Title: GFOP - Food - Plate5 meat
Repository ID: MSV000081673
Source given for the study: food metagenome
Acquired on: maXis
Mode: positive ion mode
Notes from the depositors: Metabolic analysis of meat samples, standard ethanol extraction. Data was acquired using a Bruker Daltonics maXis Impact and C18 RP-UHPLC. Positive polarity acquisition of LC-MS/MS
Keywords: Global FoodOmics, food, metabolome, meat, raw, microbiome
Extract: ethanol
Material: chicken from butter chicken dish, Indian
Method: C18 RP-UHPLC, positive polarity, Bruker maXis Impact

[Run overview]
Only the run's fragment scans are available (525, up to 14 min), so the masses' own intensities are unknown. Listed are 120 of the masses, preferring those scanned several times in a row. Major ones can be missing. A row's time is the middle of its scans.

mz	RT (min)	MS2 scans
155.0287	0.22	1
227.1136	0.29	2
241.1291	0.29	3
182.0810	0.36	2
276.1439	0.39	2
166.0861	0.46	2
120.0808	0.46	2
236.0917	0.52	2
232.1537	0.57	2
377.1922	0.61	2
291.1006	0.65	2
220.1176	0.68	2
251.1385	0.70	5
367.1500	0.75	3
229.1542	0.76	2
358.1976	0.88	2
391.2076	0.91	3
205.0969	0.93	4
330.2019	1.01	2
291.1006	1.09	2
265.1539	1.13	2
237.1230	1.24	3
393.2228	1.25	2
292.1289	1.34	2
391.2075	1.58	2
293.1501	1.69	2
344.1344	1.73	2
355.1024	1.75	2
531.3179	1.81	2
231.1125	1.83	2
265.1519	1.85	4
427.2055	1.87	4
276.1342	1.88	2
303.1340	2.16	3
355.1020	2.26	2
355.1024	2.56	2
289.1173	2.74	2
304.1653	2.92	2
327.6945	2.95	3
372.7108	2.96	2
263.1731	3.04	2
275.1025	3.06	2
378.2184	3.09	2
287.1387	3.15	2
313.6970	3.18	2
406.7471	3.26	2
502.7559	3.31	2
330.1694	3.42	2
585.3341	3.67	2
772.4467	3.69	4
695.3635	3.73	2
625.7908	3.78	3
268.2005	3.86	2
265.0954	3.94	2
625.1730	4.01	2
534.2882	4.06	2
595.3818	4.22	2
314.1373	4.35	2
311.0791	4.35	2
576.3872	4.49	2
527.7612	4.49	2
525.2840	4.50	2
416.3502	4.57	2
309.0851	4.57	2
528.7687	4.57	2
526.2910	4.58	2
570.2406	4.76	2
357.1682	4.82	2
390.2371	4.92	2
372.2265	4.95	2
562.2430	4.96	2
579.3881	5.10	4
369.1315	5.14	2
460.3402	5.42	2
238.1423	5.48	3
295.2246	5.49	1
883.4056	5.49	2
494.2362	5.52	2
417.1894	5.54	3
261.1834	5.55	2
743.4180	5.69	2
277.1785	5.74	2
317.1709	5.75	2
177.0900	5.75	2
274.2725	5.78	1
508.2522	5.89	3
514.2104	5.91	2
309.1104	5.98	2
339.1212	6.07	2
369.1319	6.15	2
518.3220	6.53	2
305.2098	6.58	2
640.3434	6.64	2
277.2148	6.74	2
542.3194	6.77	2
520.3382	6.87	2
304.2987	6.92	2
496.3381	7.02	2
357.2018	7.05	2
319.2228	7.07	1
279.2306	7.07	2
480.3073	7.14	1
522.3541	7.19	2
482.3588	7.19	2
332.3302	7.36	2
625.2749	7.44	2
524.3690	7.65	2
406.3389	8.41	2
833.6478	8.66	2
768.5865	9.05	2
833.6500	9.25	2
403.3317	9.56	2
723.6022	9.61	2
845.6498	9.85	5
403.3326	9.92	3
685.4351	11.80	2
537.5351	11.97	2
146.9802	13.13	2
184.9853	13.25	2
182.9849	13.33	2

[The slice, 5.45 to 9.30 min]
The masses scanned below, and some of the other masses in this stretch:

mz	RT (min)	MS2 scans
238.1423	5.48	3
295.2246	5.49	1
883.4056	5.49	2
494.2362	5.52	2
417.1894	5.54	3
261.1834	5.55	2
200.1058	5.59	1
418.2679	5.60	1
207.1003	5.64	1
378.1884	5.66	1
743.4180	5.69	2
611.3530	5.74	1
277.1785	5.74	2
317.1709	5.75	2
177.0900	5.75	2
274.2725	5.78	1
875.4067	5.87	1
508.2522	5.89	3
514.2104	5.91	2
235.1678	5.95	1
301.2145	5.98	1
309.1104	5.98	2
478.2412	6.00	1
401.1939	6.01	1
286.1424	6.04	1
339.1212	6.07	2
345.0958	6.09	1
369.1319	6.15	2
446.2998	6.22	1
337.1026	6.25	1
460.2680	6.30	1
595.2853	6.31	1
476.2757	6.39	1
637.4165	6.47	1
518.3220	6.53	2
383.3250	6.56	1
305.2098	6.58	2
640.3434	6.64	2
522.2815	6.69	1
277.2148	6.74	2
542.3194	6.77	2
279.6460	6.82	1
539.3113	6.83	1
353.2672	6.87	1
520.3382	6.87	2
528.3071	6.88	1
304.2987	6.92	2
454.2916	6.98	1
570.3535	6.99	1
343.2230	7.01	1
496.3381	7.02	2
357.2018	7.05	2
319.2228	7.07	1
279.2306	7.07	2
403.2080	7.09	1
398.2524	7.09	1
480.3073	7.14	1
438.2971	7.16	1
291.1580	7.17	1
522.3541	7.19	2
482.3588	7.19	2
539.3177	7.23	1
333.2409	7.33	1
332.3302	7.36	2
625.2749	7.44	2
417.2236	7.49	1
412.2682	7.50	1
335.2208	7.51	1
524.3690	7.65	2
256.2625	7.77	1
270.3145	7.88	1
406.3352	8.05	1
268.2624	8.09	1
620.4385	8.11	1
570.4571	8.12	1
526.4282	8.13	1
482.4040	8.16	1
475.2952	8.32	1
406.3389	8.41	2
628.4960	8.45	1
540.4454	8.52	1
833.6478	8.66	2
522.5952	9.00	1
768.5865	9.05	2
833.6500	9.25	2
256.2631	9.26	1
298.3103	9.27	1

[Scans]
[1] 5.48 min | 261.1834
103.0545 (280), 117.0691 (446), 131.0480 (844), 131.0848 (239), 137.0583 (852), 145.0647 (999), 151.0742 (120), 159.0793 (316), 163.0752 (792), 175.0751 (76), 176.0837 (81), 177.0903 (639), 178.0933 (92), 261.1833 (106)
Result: [M+H-H2O]+ of C17H26O3; best candidate, uncertain: Paradol, CCCCCCCC(=O)CCc1ccc(O)c(OC)c1. Likely class: Phenols.
Assigned peaks:
261.1833: C17H25O2+ precursor
177.0903: C11H13O2+ loss of C6H12
175.0751: C11H11O2+ loss of C6H14
163.0752: C10H11O2+ loss of C7H14
159.0793: C11H11O+
151.0742: C9H11O2+
145.0647: C10H9O+
137.0583: C8H9O2+
131.0848: C10H11+
131.0480: C9H7O+
117.0691: C9H9+
103.0545: C8H7+
Candidates for C17H26O3 [M+H-H2O]+, with the chance of each:
Paradol, CCCCCCCC(=O)CCc1ccc(O)c(OC)c1 0.67
not listed 0.33

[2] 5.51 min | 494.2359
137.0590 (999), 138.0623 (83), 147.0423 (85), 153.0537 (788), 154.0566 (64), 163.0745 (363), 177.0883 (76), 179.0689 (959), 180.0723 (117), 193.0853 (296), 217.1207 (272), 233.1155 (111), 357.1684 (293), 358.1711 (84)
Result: [M+NH4]+ of C25H32O9; a weak lead is COc1cc(CCC(CC(CCc2cc(O)c(O)c(OC)c2)OC(C)=O)OC(C)=O)ccc1O or something close to it. Likely class: Diarylheptanoids.
Assigned peaks:
357.1684: C21H25O5+
233.1155: C14H17O3+
217.1207: C14H17O2+
193.0853: C11H13O3+
179.0689: C10H11O3+
163.0745: C10H11O2+
153.0537: C8H9O3+
137.0590: C8H9O2+
Candidates for C25H32O9 [M+NH4]+, with the chance of each:
COc1cc(CCC(CC(CCc2cc(O)c(O)c(OC)c2)OC(C)=O)OC(C)=O)ccc1O 0.39
not listed 0.61

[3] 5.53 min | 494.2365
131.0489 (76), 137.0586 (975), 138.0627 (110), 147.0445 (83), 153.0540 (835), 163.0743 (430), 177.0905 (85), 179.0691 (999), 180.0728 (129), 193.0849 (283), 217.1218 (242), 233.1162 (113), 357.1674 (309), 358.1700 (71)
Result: [M+NH4]+ of C25H32O9; a weak lead is COc1cc(CCC(CC(CCc2cc(O)c(O)c(OC)c2)OC(C)=O)OC(C)=O)ccc1O or something close to it.
Assigned peaks:
357.1674: C21H25O5+
233.1162: C14H17O3+
217.1218: C14H17O2+
193.0849: C11H13O3+
179.0691: C10H11O3+
177.0905: C11H13O2+
163.0743: C10H11O2+
153.0540: C8H9O3+
147.0445: C9H7O2+
137.0586: C8H9O2+
131.0489: C9H7O+
Candidates for C25H32O9 [M+NH4]+, with the chance of each:
COc1cc(CCC(CC(CCc2cc(O)c(O)c(OC)c2)OC(C)=O)OC(C)=O)ccc1O 0.39
not listed 0.61

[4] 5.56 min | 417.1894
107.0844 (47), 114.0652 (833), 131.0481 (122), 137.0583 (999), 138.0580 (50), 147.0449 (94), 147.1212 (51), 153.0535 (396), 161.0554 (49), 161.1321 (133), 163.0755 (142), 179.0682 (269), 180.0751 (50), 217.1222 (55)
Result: Tentative composition C23H29O7+.
Assigned peaks:
217.1222: C14H17O2+
163.0755: C10H11O2+
161.1321: C12H17+
153.0535: C8H9O3+
147.0449: C9H7O2+
137.0583: C8H9O2+
131.0481: C9H7O+
107.0844: C8H11+
Candidates for C23H28O7 [M+H]+, with the chance of each:
COc1cc(CCC(=O)CC(O)CC(=O)CCc2ccc(O)c(OC)c2)ccc1O 0.11
not listed 0.89

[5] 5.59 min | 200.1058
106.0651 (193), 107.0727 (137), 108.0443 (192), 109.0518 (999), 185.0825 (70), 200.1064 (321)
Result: [M+H]+ of C13H13NO; a weak lead is 3-(4-methylanilino)phenol, Cc1ccc(Nc2cccc(O)c2)cc1 or something close to it. Likely class: Benzene and substituted derivatives.
Assigned peaks:
200.1064: C13H14NO+ precursor
109.0518: C6H7NO+•
108.0443: C6H6NO+ loss of C7H8
107.0727: C7H9N+•
106.0651: C7H8N+ loss of C6H6O

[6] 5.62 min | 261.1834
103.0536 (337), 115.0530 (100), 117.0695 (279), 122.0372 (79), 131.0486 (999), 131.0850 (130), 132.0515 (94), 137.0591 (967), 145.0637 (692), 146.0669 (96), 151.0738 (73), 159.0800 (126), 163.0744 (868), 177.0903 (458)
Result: [M+H-H2O]+ of C17H26O3; best candidate, uncertain: Paradol, CCCCCCCC(=O)CCc1ccc(O)c(OC)c1. Likely class: Phenols.
Assigned peaks:
177.0903: C11H13O2+ loss of C6H12
163.0744: C10H11O2+ loss of C7H14
159.0800: C11H11O+
151.0738: C9H11O2+
145.0637: C10H9O+
137.0591: C8H9O2+
131.0850: C10H11+
131.0486: C9H7O+
117.0695: C9H9+
115.0530: C9H7+
103.0536: C8H7+
Candidates for C17H26O3 [M+H-H2O]+, with the chance of each:
Paradol, CCCCCCCC(=O)CCc1ccc(O)c(OC)c1 0.67
not listed 0.33

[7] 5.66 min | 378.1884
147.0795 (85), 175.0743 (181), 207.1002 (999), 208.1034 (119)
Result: Likely formula C20H24O6 ([M+NH4]+, ion C20H28NO6+).
Assigned peaks:
207.1002: C12H15O3+
175.0743: C11H11O2+
147.0795: C10H11O+
Candidates for C20H24O6 [M+NH4]+, with the chance of each:
COc1cc(C2CC(C)c3cc(OC)c(O)c(OC)c32)cc(OC)c1O 0.18
COc1cc(C=CC(C)c2cc(OC)c(O)c(OC)c2)cc(OC)c1O 0.09
COc1cc(C2CCCc3cc(OC)c(O)c(OC)c32)cc(OC)c1O (in silico) 0.03
not listed 0.70

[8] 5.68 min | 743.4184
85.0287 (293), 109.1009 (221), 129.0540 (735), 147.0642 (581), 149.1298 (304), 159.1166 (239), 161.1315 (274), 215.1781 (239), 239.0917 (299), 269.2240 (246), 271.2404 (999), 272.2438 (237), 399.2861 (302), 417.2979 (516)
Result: Likely formula C38H62O14 ([M+H]+, ion C38H63O14+).
Assigned peaks:
417.2979: C26H41O4+
399.2861: C26H39O3+
271.2404: C20H31+
269.2240: C20H29+
239.0917: C12H15O5+
215.1781: C16H23+
161.1315: C12H17+
159.1166: C12H15+
147.0642: C6H11O4+
129.0540: C6H9O3+
109.1009: C8H13+
85.0287: C4H5O2+

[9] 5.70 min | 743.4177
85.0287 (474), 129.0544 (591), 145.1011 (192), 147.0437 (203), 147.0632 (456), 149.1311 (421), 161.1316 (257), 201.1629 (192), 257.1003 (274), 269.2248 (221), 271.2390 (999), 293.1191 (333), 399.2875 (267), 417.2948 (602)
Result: Likely formula C38H62O14 ([M+H]+, ion C38H63O14+). Likely class: Prenol lipids.
Assigned peaks:
399.2875: C26H39O3+
269.2248: C20H29+
257.1003: C12H17O6+
201.1629: C15H21+
161.1316: C12H17+
149.1311: C11H17+
147.0437: C9H7O2+
145.1011: C11H13+
129.0544: C6H9O3+
85.0287: C4H5O2+

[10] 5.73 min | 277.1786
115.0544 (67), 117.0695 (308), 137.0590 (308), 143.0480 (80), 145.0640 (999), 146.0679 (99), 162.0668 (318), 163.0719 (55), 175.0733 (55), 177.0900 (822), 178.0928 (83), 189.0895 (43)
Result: Neutral formula C17H26O4 ([M+H-H2O]+); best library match 6-Gingerol, SMILES CCCCCC(O)CC(=O)CCc1ccc(O)c(OC)c1.
Assigned peaks:
189.0895: C12H13O2+ loss of C5H12O
177.0900: C11H13O2+
162.0668: C10H10O2+•
145.0640: C10H9O+
143.0480: C10H7O+
137.0590: C8H9O2+
117.0695: C9H9+
115.0544: C9H7+

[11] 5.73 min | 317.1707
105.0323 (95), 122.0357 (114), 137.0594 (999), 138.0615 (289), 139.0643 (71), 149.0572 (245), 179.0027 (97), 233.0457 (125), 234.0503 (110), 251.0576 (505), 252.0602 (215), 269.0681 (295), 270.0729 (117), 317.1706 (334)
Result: Probably not a sample metabolite as such: calcium adduct ion, CaC11H30N2O4Na+.

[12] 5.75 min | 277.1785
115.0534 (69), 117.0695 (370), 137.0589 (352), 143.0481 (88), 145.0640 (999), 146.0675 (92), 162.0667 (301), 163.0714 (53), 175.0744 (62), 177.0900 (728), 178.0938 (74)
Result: [M+H-H2O]+ of 6-Gingerol (C17H26O4); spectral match. CCCCCC(O)CC(=O)CCc1ccc(O)c(OC)c1.
Assigned peaks:
177.0900: C11H13O2+
175.0744: C11H11O2+
162.0667: C10H10O2+•
145.0640: C10H9O+
143.0481: C10H7O+
137.0589: C8H9O2+
117.0695: C9H9+
115.0534: C9H7+

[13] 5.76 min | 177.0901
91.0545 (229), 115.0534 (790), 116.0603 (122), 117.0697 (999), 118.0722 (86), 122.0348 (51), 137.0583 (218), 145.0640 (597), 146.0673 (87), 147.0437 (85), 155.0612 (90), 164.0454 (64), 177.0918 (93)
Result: Composition C11H13O2+; not identified further.
Assigned peaks:
177.0918: C11H13O2+ precursor
147.0437: C9H7O2+ loss of C2H6
145.0640: C10H9O+ loss of CH4O
137.0583: C8H9O2+ loss of C3H4
117.0697: C9H9+ loss of C2H4O2
115.0534: C9H7+ loss of C2H6O2
91.0545: C7H7+ loss of C4H6O2

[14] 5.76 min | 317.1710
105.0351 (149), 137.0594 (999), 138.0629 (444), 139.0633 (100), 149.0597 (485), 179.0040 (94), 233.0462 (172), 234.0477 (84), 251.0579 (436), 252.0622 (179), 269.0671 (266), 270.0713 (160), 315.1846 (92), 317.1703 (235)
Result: Likely formula C17H26O4 ([M+Na]+, ion C17H26NaO4+). Much of the strong signal is not assigned to this ion.

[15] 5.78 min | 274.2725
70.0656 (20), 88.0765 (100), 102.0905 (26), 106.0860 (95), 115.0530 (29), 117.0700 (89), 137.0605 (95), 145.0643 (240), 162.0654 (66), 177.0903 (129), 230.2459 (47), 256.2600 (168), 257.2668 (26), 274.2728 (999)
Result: Composition C16H36NO2+; not identified further.

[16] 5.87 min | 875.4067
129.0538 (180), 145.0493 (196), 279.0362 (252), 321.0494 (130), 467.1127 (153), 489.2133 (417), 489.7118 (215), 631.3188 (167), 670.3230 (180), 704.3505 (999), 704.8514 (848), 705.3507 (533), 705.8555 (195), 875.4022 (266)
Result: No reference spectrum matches. Formula: undetermined.

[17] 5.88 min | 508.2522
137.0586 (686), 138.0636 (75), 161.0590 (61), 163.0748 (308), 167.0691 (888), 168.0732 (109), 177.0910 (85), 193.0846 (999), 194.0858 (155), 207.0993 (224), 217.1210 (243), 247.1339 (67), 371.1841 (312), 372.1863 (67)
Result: [M+NH4]+ of C26H34O9; best candidate, uncertain: COc1cc(CCC(CC(CCc2cc(OC)c(O)c(OC)c2)OC(C)=O)OC(C)=O)ccc1O. Likely class: Diarylheptanoids.
Assigned peaks:
371.1841: C22H27O5+
247.1339: C15H19O3+
217.1210: C14H17O2+
193.0846: C11H13O3+
177.0910: C11H13O2+
167.0691: C9H11O3+
163.0748: C10H11O2+
161.0590: C10H9O2+
137.0586: C8H9O2+
Candidates for C26H34O9 [M+NH4]+, with the chance of each:
COc1cc(CCC(CC(CCc2cc(OC)c(O)c(OC)c2)OC(C)=O)OC(C)=O)ccc1O 0.55
not listed 0.45

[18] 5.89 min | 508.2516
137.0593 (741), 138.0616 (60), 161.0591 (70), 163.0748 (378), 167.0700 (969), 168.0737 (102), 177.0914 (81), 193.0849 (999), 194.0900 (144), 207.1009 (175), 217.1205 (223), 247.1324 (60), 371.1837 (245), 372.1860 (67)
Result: [M+NH4]+ of C26H34O9; best candidate, uncertain: COc1cc(CCC(CC(CCc2cc(OC)c(O)c(OC)c2)OC(C)=O)OC(C)=O)ccc1O.
Assigned peaks:
371.1837: C22H27O5+
247.1324: C15H19O3+
217.1205: C14H17O2+
207.1009: C12H15O3+
193.0849: C11H13O3+
177.0914: C11H13O2+
167.0700: C9H11O3+
163.0748: C10H11O2+
161.0591: C10H9O2+
137.0593: C8H9O2+
Candidates for C26H34O9 [M+NH4]+, with the chance of each:
COc1cc(CCC(CC(CCc2cc(OC)c(O)c(OC)c2)OC(C)=O)OC(C)=O)ccc1O 0.55
not listed 0.45

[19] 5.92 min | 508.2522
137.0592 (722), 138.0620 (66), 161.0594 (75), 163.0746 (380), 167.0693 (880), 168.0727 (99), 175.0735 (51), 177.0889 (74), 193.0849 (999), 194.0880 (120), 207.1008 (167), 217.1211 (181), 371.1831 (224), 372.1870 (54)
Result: [M+NH4]+ of C26H34O9; best candidate, uncertain: COc1cc(CCC(CC(CCc2cc(OC)c(O)c(OC)c2)OC(C)=O)OC(C)=O)ccc1O.
Assigned peaks:
371.1831: C22H27O5+
217.1211: C14H17O2+
207.1008: C12H15O3+
193.0849: C11H13O3+
167.0693: C9H11O3+
163.0746: C10H11O2+
161.0594: C10H9O2+
137.0592: C8H9O2+
Candidates for C26H34O9 [M+NH4]+, with the chance of each:
COc1cc(CCC(CC(CCc2cc(OC)c(O)c(OC)c2)OC(C)=O)OC(C)=O)ccc1O 0.55
not listed 0.45

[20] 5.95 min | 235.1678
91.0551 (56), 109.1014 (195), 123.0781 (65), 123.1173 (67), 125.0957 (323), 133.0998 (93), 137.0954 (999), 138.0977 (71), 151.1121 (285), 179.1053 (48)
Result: Likely formula C15H22O2 ([M+H]+, ion C15H23O2+).
Assigned peaks:
179.1053: C11H15O2+ loss of C4H8
151.1121: C10H15O+ loss of C5H8O
137.0954: C9H13O+ loss of C6H10O
133.0998: C10H13+
125.0957: C8H13O+
123.1173: C9H15+
109.1014: C8H13+
91.0551: C7H7+
Candidates for C15H22O2 [M+H]+, with the chance of each:
CC(C)=CC(=O)CC(C)C1CCC(C)=CC1=O 0.29
not listed 0.71

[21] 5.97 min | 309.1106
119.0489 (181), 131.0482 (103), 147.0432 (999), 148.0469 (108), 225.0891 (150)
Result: [M+H]+, C19H16O4, O=C(C=Cc1ccc(O)cc1)CC(=O)C=Cc1ccc(O)cc1, Bisdemethoxycurcumin [level 2] The spectrum does not separate it from 5-hydroxy-1,7-bis(4-hydroxyphenyl)hepta-1,4,6-trien-3-one (O=C(C=Cc1ccc(O)cc1)C=C(O)C=Cc1ccc(O)cc1).
Assigned peaks:
225.0891: C15H13O2+ loss of C4H4O2
147.0432: C9H7O2+
131.0482: C9H7O+
119.0489: C8H7O+

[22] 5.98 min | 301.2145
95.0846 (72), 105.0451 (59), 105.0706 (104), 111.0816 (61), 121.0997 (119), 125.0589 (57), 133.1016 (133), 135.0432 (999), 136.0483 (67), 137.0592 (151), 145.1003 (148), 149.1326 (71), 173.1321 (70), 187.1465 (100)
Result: Composition C20H29O2+; not identified further.
Assigned peaks:
187.1465: C14H19+
173.1321: C13H17+
149.1326: C11H17+
145.1003: C11H13+
137.0592: C8H9O2+
135.0432: C8H7O2+
133.1016: C10H13+
125.0589: C7H9O2+
121.0997: C9H13+
105.0706: C8H9+
95.0846: C7H11+

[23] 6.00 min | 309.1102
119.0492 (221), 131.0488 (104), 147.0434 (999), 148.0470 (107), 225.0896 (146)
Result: Neutral formula C19H16O4 ([M+H]+); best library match Bisdemethoxycurcumin, SMILES O=C(C=Cc1ccc(O)cc1)CC(=O)C=Cc1ccc(O)cc1.
Assigned peaks:
225.0896: C15H13O2+ loss of C4H4O2
147.0434: C9H7O2+ coumaroyl acylium
131.0488: C9H7O+
119.0492: C8H7O+ from *C=Cc1ccc(O)cc1

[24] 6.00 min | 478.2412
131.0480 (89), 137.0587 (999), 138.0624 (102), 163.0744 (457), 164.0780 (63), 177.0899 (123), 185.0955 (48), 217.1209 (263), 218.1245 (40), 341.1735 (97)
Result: [M+NH4]+ of C25H32O8; best candidate, uncertain: Diacetoxy-1,7-bis-(4-hydroxy-3-methoxy-phenyl)heptane, COc1cc(CCC(CC(CCc2ccc(O)c(OC)c2)OC(C)=O)OC(C)=O)ccc1O.
Assigned peaks:
341.1735: C21H25O4+
217.1209: C14H17O2+
185.0955: C13H13O+
177.0899: C11H13O2+
163.0744: C10H11O2+
137.0587: C8H9O2+
131.0480: C9H7O+
Candidates for C25H32O8 [M+NH4]+, with the chance of each:
Diacetoxy-1,7-bis-(4-hydroxy-3-methoxy-phenyl)heptane, COc1cc(CCC(CC(CCc2ccc(O)c(OC)c2)OC(C)=O)OC(C)=O)ccc1O 0.60
not listed 0.40

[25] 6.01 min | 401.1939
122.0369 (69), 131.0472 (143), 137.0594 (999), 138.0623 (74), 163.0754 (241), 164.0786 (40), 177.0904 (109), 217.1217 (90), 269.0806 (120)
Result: Composition C23H29O6+; not identified further.
Assigned peaks:
269.0806: C16H13O4+
217.1217: C14H17O2+
177.0904: C11H13O2+
163.0754: C10H11O2+
137.0594: C8H9O2+
Candidates for C23H30O7 [M+H-H2O]+, with the chance of each:
COc1cc(CCC(O)CC(CCc2ccc(O)c(OC)c2)OC(C)=O)ccc1O 0.15
not listed 0.85

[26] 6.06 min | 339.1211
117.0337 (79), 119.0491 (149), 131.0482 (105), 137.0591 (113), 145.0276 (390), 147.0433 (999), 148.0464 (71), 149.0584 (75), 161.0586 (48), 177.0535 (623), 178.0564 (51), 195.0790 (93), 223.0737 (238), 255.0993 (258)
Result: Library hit: Demethoxycurcumin; C20H18O5; [M+H]+; COc1cc(C=CC(=O)CC(=O)C=Cc2ccc(O)cc2)ccc1O.
Assigned peaks:
255.0993: C16H15O3+ loss of C4H4O2
223.0737: C15H11O2+
195.0790: C14H11O+
177.0535: C10H9O3+ feruloyl acylium
161.0586: C10H9O2+ from *CC(=O)C=Cc1ccc(O)cc1
149.0584: C9H9O2+
147.0433: C9H7O2+ coumaroyl acylium
145.0276: C9H5O2+
137.0591: C8H9O2+
131.0482: C9H7O+
119.0491: C8H7O+ from *C=Cc1ccc(O)cc1
117.0337: C8H5O+

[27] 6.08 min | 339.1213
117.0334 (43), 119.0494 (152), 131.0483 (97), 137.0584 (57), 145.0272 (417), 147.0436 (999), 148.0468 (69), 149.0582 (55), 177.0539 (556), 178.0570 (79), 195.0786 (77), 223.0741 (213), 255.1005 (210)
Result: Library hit: Demethoxycurcumin; C20H18O5; [M+H]+; COc1cc(C=CC(=O)CC(=O)C=Cc2ccc(O)cc2)ccc1O.
Assigned peaks:
255.1005: C16H15O3+ loss of C4H4O2
223.0741: C15H11O2+
195.0786: C14H11O+
177.0539: C10H9O3+ feruloyl acylium
149.0582: C9H9O2+
147.0436: C9H7O2+ coumaroyl acylium
145.0272: C9H5O2+
137.0584: C8H9O2+
131.0483: C9H7O+
119.0494: C8H7O+ from *C=Cc1ccc(O)cc1
117.0334: C8H5O+

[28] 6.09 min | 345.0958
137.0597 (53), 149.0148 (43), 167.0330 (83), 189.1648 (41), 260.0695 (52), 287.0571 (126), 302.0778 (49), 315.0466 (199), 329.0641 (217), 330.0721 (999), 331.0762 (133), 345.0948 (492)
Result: Likely Pachypodol, COc1cc(O)c2c(=O)c(OC)c(-c3ccc(O)c(OC)c3)oc2c1 or a close isomer (C18H16O7, [M+H]+).
Assigned peaks:
345.0948: C18H17O7+ precursor
330.0721: C17H14O7+•
329.0641: C17H13O7+ loss of CH4
315.0466: C16H11O7+ loss of C2H6
167.0330: C8H7O4+
137.0597: C8H9O2+
Candidates for C18H16O7 [M+H]+, with the chance of each:
Pachypodol, COc1cc(O)c2c(=O)c(OC)c(-c3ccc(O)c(OC)c3)oc2c1 0.50
Ayanin, COc1cc(O)c2c(=O)c(OC)c(-c3ccc(OC)c(O)c3)oc2c1 0.11
not listed 0.39

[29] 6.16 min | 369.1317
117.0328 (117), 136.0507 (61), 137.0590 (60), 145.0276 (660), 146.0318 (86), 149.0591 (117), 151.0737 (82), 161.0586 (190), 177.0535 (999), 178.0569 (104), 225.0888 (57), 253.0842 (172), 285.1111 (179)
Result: Level 2: curcumin | C21H20O6 | [M+H]+ | C(=O)(C=Cc1ccc(O)c(OC)c1)CC(=O)C=Cc1ccc(O)c(OC)c1 Alternative with the same formula: COc1cc(C=CC(=O)C=C(O)C=Cc2ccc(O)c(OC)c2)ccc1O.
Assigned peaks:
285.1111: C17H17O4+ loss of C4H4O2
253.0842: C16H13O3+
225.0888: C15H13O2+
177.0535: C10H9O3+
161.0586: C10H9O2+
149.0591: C9H9O2+
145.0276: C9H5O2+
137.0590: C8H9O2+
117.0328: C8H5O+

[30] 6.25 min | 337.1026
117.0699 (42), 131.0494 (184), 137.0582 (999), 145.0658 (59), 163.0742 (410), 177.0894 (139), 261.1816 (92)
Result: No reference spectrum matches. Formula: undetermined.

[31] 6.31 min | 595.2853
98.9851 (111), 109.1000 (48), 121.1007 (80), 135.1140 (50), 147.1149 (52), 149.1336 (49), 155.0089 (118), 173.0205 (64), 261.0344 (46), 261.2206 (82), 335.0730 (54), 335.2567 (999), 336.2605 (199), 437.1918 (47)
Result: Likely the lipid LPI 18:3 (C27H47O12P, [M+H]+).
Assigned peaks:
437.1918: C19H34O9P+
335.2567: C21H35O3+
335.0730: C9H20O11P+
261.2206: C18H29O+
173.0205: C3H10O6P+
155.0089: C3H8O5P+
121.1007: C9H13+
109.1000: C8H13+
98.9851: H4O4P+

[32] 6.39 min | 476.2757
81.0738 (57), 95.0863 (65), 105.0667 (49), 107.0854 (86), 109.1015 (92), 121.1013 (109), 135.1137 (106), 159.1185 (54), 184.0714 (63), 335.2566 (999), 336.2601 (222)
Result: Composition C23H43NO7P+; not identified further. Likely class: Glycerophospholipids.
Assigned peaks:
335.2566: C21H35O3+
121.1013: C9H13+
109.1015: C8H13+
107.0854: C8H11+
95.0863: C7H11+

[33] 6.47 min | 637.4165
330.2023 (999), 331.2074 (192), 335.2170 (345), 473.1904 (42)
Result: Tentative composition C36H58N2NaO6+.
Assigned peaks:
330.2023: C18H29NNaO3+

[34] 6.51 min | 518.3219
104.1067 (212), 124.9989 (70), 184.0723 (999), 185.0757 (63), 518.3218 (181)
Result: Lipid: LPC 18:3 (C26H48NO7P, [M+H]+).
Assigned peaks:
518.3218: C26H49NO7P+ precursor
184.0723: C5H15NO4P+
124.9989: C2H6O4P+
104.1067: C5H14NO+

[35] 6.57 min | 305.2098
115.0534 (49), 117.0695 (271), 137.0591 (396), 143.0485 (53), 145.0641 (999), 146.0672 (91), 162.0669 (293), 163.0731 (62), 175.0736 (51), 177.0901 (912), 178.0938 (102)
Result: [M+H-H2O]+ of C19H30O4, probably 8-Gingerol, CCCCCCCC(O)CC(=O)CCc1ccc(O)c(OC)c1. Likely class: Phenols.
Assigned peaks:
177.0901: C11H13O2+
175.0736: C11H11O2+
162.0669: C10H10O2+•
145.0641: C10H9O+
143.0485: C10H7O+
137.0591: C8H9O2+ from *Cc1ccc(O)c(OC)c1
117.0695: C9H9+
115.0534: C9H7+
Candidates for C19H30O4 [M+H-H2O]+, with the chance of each:
8-Gingerol, CCCCCCCC(O)CC(=O)CCc1ccc(O)c(OC)c1 0.73
not listed 0.27

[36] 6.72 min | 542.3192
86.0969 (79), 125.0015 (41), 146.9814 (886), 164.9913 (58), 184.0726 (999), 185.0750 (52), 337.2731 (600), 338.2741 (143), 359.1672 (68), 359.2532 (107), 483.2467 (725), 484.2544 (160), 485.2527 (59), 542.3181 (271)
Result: Tentative composition C26H50NNaO7P+.
Assigned peaks:
542.3181: C26H50NNaO7P+ precursor
483.2467: C23H41NaO7P+ loss of C3H9N
359.2532: C21H36NaO3+
164.9913: C2H7NaO5P+
146.9814: C2H5NaO4P+
86.0969: C5H12N+

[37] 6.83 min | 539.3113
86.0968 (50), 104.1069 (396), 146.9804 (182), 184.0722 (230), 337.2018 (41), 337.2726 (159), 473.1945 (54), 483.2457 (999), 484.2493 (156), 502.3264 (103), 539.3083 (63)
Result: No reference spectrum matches. Formula: undetermined. By mass alone: 104.1069 C5H14NO+, 86.0968 C5H12N+. Possible markers: 104.1069 (choline).

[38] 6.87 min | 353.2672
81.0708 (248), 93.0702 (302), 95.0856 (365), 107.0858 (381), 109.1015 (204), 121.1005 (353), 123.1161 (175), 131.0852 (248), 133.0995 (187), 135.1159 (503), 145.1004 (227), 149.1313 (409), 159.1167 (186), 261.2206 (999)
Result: Likely the lipid MG 18:3 (C21H36O4, [M+H]+).
Assigned peaks:
261.2206: C18H29O+ loss of C3H8O3
159.1167: C12H15+
149.1313: C11H17+
145.1004: C11H13+
135.1159: C10H15+
131.0852: C10H11+
123.1161: C9H15+
121.1005: C9H13+
109.1015: C8H13+
107.0858: C8H11+
95.0856: C7H11+
93.0702: C7H9+
81.0708: C6H9+

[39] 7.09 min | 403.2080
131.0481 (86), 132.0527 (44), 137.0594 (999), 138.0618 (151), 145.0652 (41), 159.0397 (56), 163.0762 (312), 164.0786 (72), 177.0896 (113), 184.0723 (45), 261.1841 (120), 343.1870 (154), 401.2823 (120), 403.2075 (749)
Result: Likely Diacetoxy-6-gingerdiol, CCCCCC(CC(CCc1ccc(O)c(OC)c1)OC(C)=O)OC(C)=O or a close isomer (C21H32O6, [M+Na]+). Likely class: Fatty Acyls.
Assigned peaks:
403.2075: C21H32NaO6+ precursor
343.1870: C19H28NaO4+ loss of C2H4O2
261.1841: C17H25O2+
177.0896: C11H13O2+
163.0762: C10H11O2+
145.0652: C10H9O+
137.0594: C8H9O2+
131.0481: C9H7O+

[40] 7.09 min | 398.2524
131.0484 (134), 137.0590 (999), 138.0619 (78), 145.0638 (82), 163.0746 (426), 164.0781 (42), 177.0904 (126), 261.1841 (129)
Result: Elutes with scan 39, and the two masses fit one molecule, C21H32O6, as [M+Na]+ there and [M+NH4]+ here. [M+NH4]+ of C21H32O6; a weak lead is Diacetoxy-6-gingerdiol, CCCCCC(CC(CCc1ccc(O)c(OC)c1)OC(C)=O)OC(C)=O or something close to it.
Assigned peaks:
261.1841: C17H25O2+
177.0904: C11H13O2+
163.0746: C10H11O2+
145.0638: C10H9O+
137.0590: C8H9O2+
131.0484: C9H7O+

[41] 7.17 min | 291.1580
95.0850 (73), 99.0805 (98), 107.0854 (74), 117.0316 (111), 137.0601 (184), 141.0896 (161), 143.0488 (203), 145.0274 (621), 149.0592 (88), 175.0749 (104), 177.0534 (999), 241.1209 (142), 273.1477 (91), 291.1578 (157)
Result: [M+H]+ of C17H22O4, probably 1-Dehydro-[6]-gingerdione, CCCCCC(O)=CC(=O)C=Cc1ccc(O)c(OC)c1.
Assigned peaks:
291.1578: C17H23O4+ precursor
273.1477: C17H21O3+ loss of H2O
241.1209: C16H17O2+
177.0534: C10H9O3+ feruloyl acylium
175.0749: C11H11O2+
149.0592: C9H9O2+ from *C=Cc1ccc(O)c(OC)c1
145.0274: C9H5O2+
143.0488: C10H7O+
141.0896: C8H13O2+ from *C(=O)C=C(O)CCCCC
137.0601: C8H9O2+
107.0854: C8H11+
99.0805: C6H11O+
95.0850: C7H11+
Candidates for C17H22O4 [M+H]+, with the chance of each:
1-Dehydro-[6]-gingerdione, CCCCCC(O)=CC(=O)C=Cc1ccc(O)c(OC)c1 0.73
not listed 0.27

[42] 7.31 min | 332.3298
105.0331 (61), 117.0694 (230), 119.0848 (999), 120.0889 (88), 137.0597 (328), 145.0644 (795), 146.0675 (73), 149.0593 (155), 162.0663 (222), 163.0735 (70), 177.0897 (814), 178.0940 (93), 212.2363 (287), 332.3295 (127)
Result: Composition C23H42N+; not identified further. A better scan would help confirm this. Much of the strong signal is not assigned to this ion.

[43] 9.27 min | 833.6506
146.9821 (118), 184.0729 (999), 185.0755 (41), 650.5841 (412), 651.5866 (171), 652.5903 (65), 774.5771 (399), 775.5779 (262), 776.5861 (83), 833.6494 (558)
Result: Composition C47H91N2NaO6P+; not identified further.
Assigned peaks:
833.6494: C47H91N2NaO6P+ precursor
776.5861: C44H84NNaO6P+ loss of C3H7N
775.5779: C44H83NNaO6P+•
774.5771: C44H82NNaO6P+ loss of C3H9N
146.9821: C2H5NaO4P+

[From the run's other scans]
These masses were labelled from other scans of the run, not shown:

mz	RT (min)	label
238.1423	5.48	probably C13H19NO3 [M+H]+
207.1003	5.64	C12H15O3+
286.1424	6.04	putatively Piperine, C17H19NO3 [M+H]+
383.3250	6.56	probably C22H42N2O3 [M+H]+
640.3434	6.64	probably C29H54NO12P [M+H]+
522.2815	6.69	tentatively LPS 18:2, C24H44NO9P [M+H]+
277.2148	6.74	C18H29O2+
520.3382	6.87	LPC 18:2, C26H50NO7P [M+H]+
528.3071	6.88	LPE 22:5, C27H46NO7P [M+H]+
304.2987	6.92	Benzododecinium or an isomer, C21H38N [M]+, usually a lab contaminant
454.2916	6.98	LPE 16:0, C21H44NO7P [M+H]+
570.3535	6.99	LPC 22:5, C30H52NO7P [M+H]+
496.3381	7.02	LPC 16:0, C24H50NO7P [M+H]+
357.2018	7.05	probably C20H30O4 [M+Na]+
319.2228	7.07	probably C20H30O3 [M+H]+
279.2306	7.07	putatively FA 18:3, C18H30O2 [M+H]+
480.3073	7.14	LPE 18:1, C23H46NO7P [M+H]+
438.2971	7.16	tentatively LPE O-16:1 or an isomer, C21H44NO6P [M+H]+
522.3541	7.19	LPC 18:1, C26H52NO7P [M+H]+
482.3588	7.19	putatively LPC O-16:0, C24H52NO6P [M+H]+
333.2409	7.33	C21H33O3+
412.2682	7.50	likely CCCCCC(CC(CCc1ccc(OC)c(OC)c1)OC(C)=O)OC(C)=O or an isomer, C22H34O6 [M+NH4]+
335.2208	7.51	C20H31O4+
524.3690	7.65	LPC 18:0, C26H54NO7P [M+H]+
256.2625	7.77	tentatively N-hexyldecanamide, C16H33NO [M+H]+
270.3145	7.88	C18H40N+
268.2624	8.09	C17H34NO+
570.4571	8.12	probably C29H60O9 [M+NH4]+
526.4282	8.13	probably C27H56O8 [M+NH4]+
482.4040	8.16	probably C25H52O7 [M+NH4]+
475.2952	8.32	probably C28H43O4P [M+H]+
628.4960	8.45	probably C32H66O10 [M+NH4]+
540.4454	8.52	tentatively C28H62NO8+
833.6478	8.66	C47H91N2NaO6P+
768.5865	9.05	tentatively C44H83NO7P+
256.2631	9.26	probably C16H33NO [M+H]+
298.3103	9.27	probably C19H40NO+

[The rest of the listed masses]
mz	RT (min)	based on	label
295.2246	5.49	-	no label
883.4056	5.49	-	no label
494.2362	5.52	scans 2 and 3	tentatively COc1cc(CCC(CC(CCc2cc(O)c(O)c(OC)c2)OC(C)=O)OC(C)=O)ccc1O or an isomer, C25H32O9 [M+NH4]+
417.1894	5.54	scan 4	tentatively C23H29O7+
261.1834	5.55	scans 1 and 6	tentatively Paradol, C17H26O3 [M+H-H2O]+
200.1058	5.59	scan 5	tentatively 3-(4-methylanilino)phenol or an isomer, C13H13NO [M+H]+
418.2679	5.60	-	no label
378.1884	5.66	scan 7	probably C20H24O6 [M+NH4]+
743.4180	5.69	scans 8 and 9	probably C38H62O14 [M+H]+
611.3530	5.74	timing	probably [2M+Na]+ of the molecule that gives 277.1785 (putatively 6-Gingerol)
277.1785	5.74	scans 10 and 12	putatively 6-Gingerol, C17H26O4 [M+H-H2O]+
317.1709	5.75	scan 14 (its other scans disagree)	probably C17H26O4 [M+Na]+ (the spectrum may be mixed)
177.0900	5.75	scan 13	C11H13O2+
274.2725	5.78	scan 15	probably C16H36NO2+
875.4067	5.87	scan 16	no label
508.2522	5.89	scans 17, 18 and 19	tentatively COc1cc(CCC(CC(CCc2cc(OC)c(O)c(OC)c2)OC(C)=O)OC(C)=O)ccc1O, C26H34O9 [M+NH4]+
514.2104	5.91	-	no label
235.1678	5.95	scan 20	probably C15H22O2 [M+H]+
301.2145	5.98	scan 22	C20H29O2+
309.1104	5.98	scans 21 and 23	putatively Bisdemethoxycurcumin or an isomer, C19H16O4 [M+H]+
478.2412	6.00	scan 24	tentatively Diacetoxy-1,7-bis-(4-hydroxy-3-methoxy-phenyl)heptane, C25H32O8 [M+NH4]+
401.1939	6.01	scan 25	C23H29O6+
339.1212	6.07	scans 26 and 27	putatively Demethoxycurcumin, C20H18O5 [M+H]+
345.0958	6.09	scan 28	likely Pachypodol or an isomer, C18H16O7 [M+H]+
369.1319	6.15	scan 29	putatively curcumin or an isomer, C21H20O6 [M+H]+
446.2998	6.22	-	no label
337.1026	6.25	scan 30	no label
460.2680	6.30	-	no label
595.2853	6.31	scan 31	likely LPI 18:3, C27H47O12P [M+H]+
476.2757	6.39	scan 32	C23H43NO7P+
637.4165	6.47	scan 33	tentatively C36H58N2NaO6+
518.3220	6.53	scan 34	LPC 18:3, C26H48NO7P [M+H]+
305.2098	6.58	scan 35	likely 8-Gingerol, C19H30O4 [M+H-H2O]+
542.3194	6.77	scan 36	tentatively C26H50NNaO7P+
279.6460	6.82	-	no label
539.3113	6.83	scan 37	no label
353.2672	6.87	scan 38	likely MG 18:3, C21H36O4 [M+H]+
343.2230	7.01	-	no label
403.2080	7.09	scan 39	likely Diacetoxy-6-gingerdiol or an isomer, C21H32O6 [M+Na]+
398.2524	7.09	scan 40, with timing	probably [M+NH4]+ of the molecule that gives 403.2080 (likely Diacetoxy-6-gingerdiol or an isomer)
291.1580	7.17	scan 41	likely 1-Dehydro-[6]-gingerdione, C17H22O4 [M+H]+
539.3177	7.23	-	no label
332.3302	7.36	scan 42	probably C23H42N+ (the spectrum may be mixed)
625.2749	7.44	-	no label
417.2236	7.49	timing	probably [M+Na]+ of the molecule that gives 412.2682 (likely CCCCCC(CC(CCc1ccc(OC)c(OC)c1)OC(C)=O)OC(C)=O or an isomer)
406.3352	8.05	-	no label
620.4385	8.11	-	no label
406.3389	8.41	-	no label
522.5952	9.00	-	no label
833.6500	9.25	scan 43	C47H91N2NaO6P+

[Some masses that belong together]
- At 5.74 min, 2 masses probably come from one molecule, putatively 6-Gingerol (C17H26O4): 277.1785 [M+H-H2O]+ and 611.3530 [2M+Na]+.
- At 7.09 min, 2 masses probably come from one molecule, likely Diacetoxy-6-gingerdiol or an isomer (C21H32O6): 403.2080 [M+Na]+ and 398.2524 [M+NH4]+.
- At 7.50 min, 2 masses probably come from one molecule, likely CCCCCC(CC(CCc1ccc(OC)c(OC)c1)OC(C)=O)OC(C)=O or an isomer (C22H34O6): 412.2682 [M+NH4]+ and 417.2236 [M+Na]+.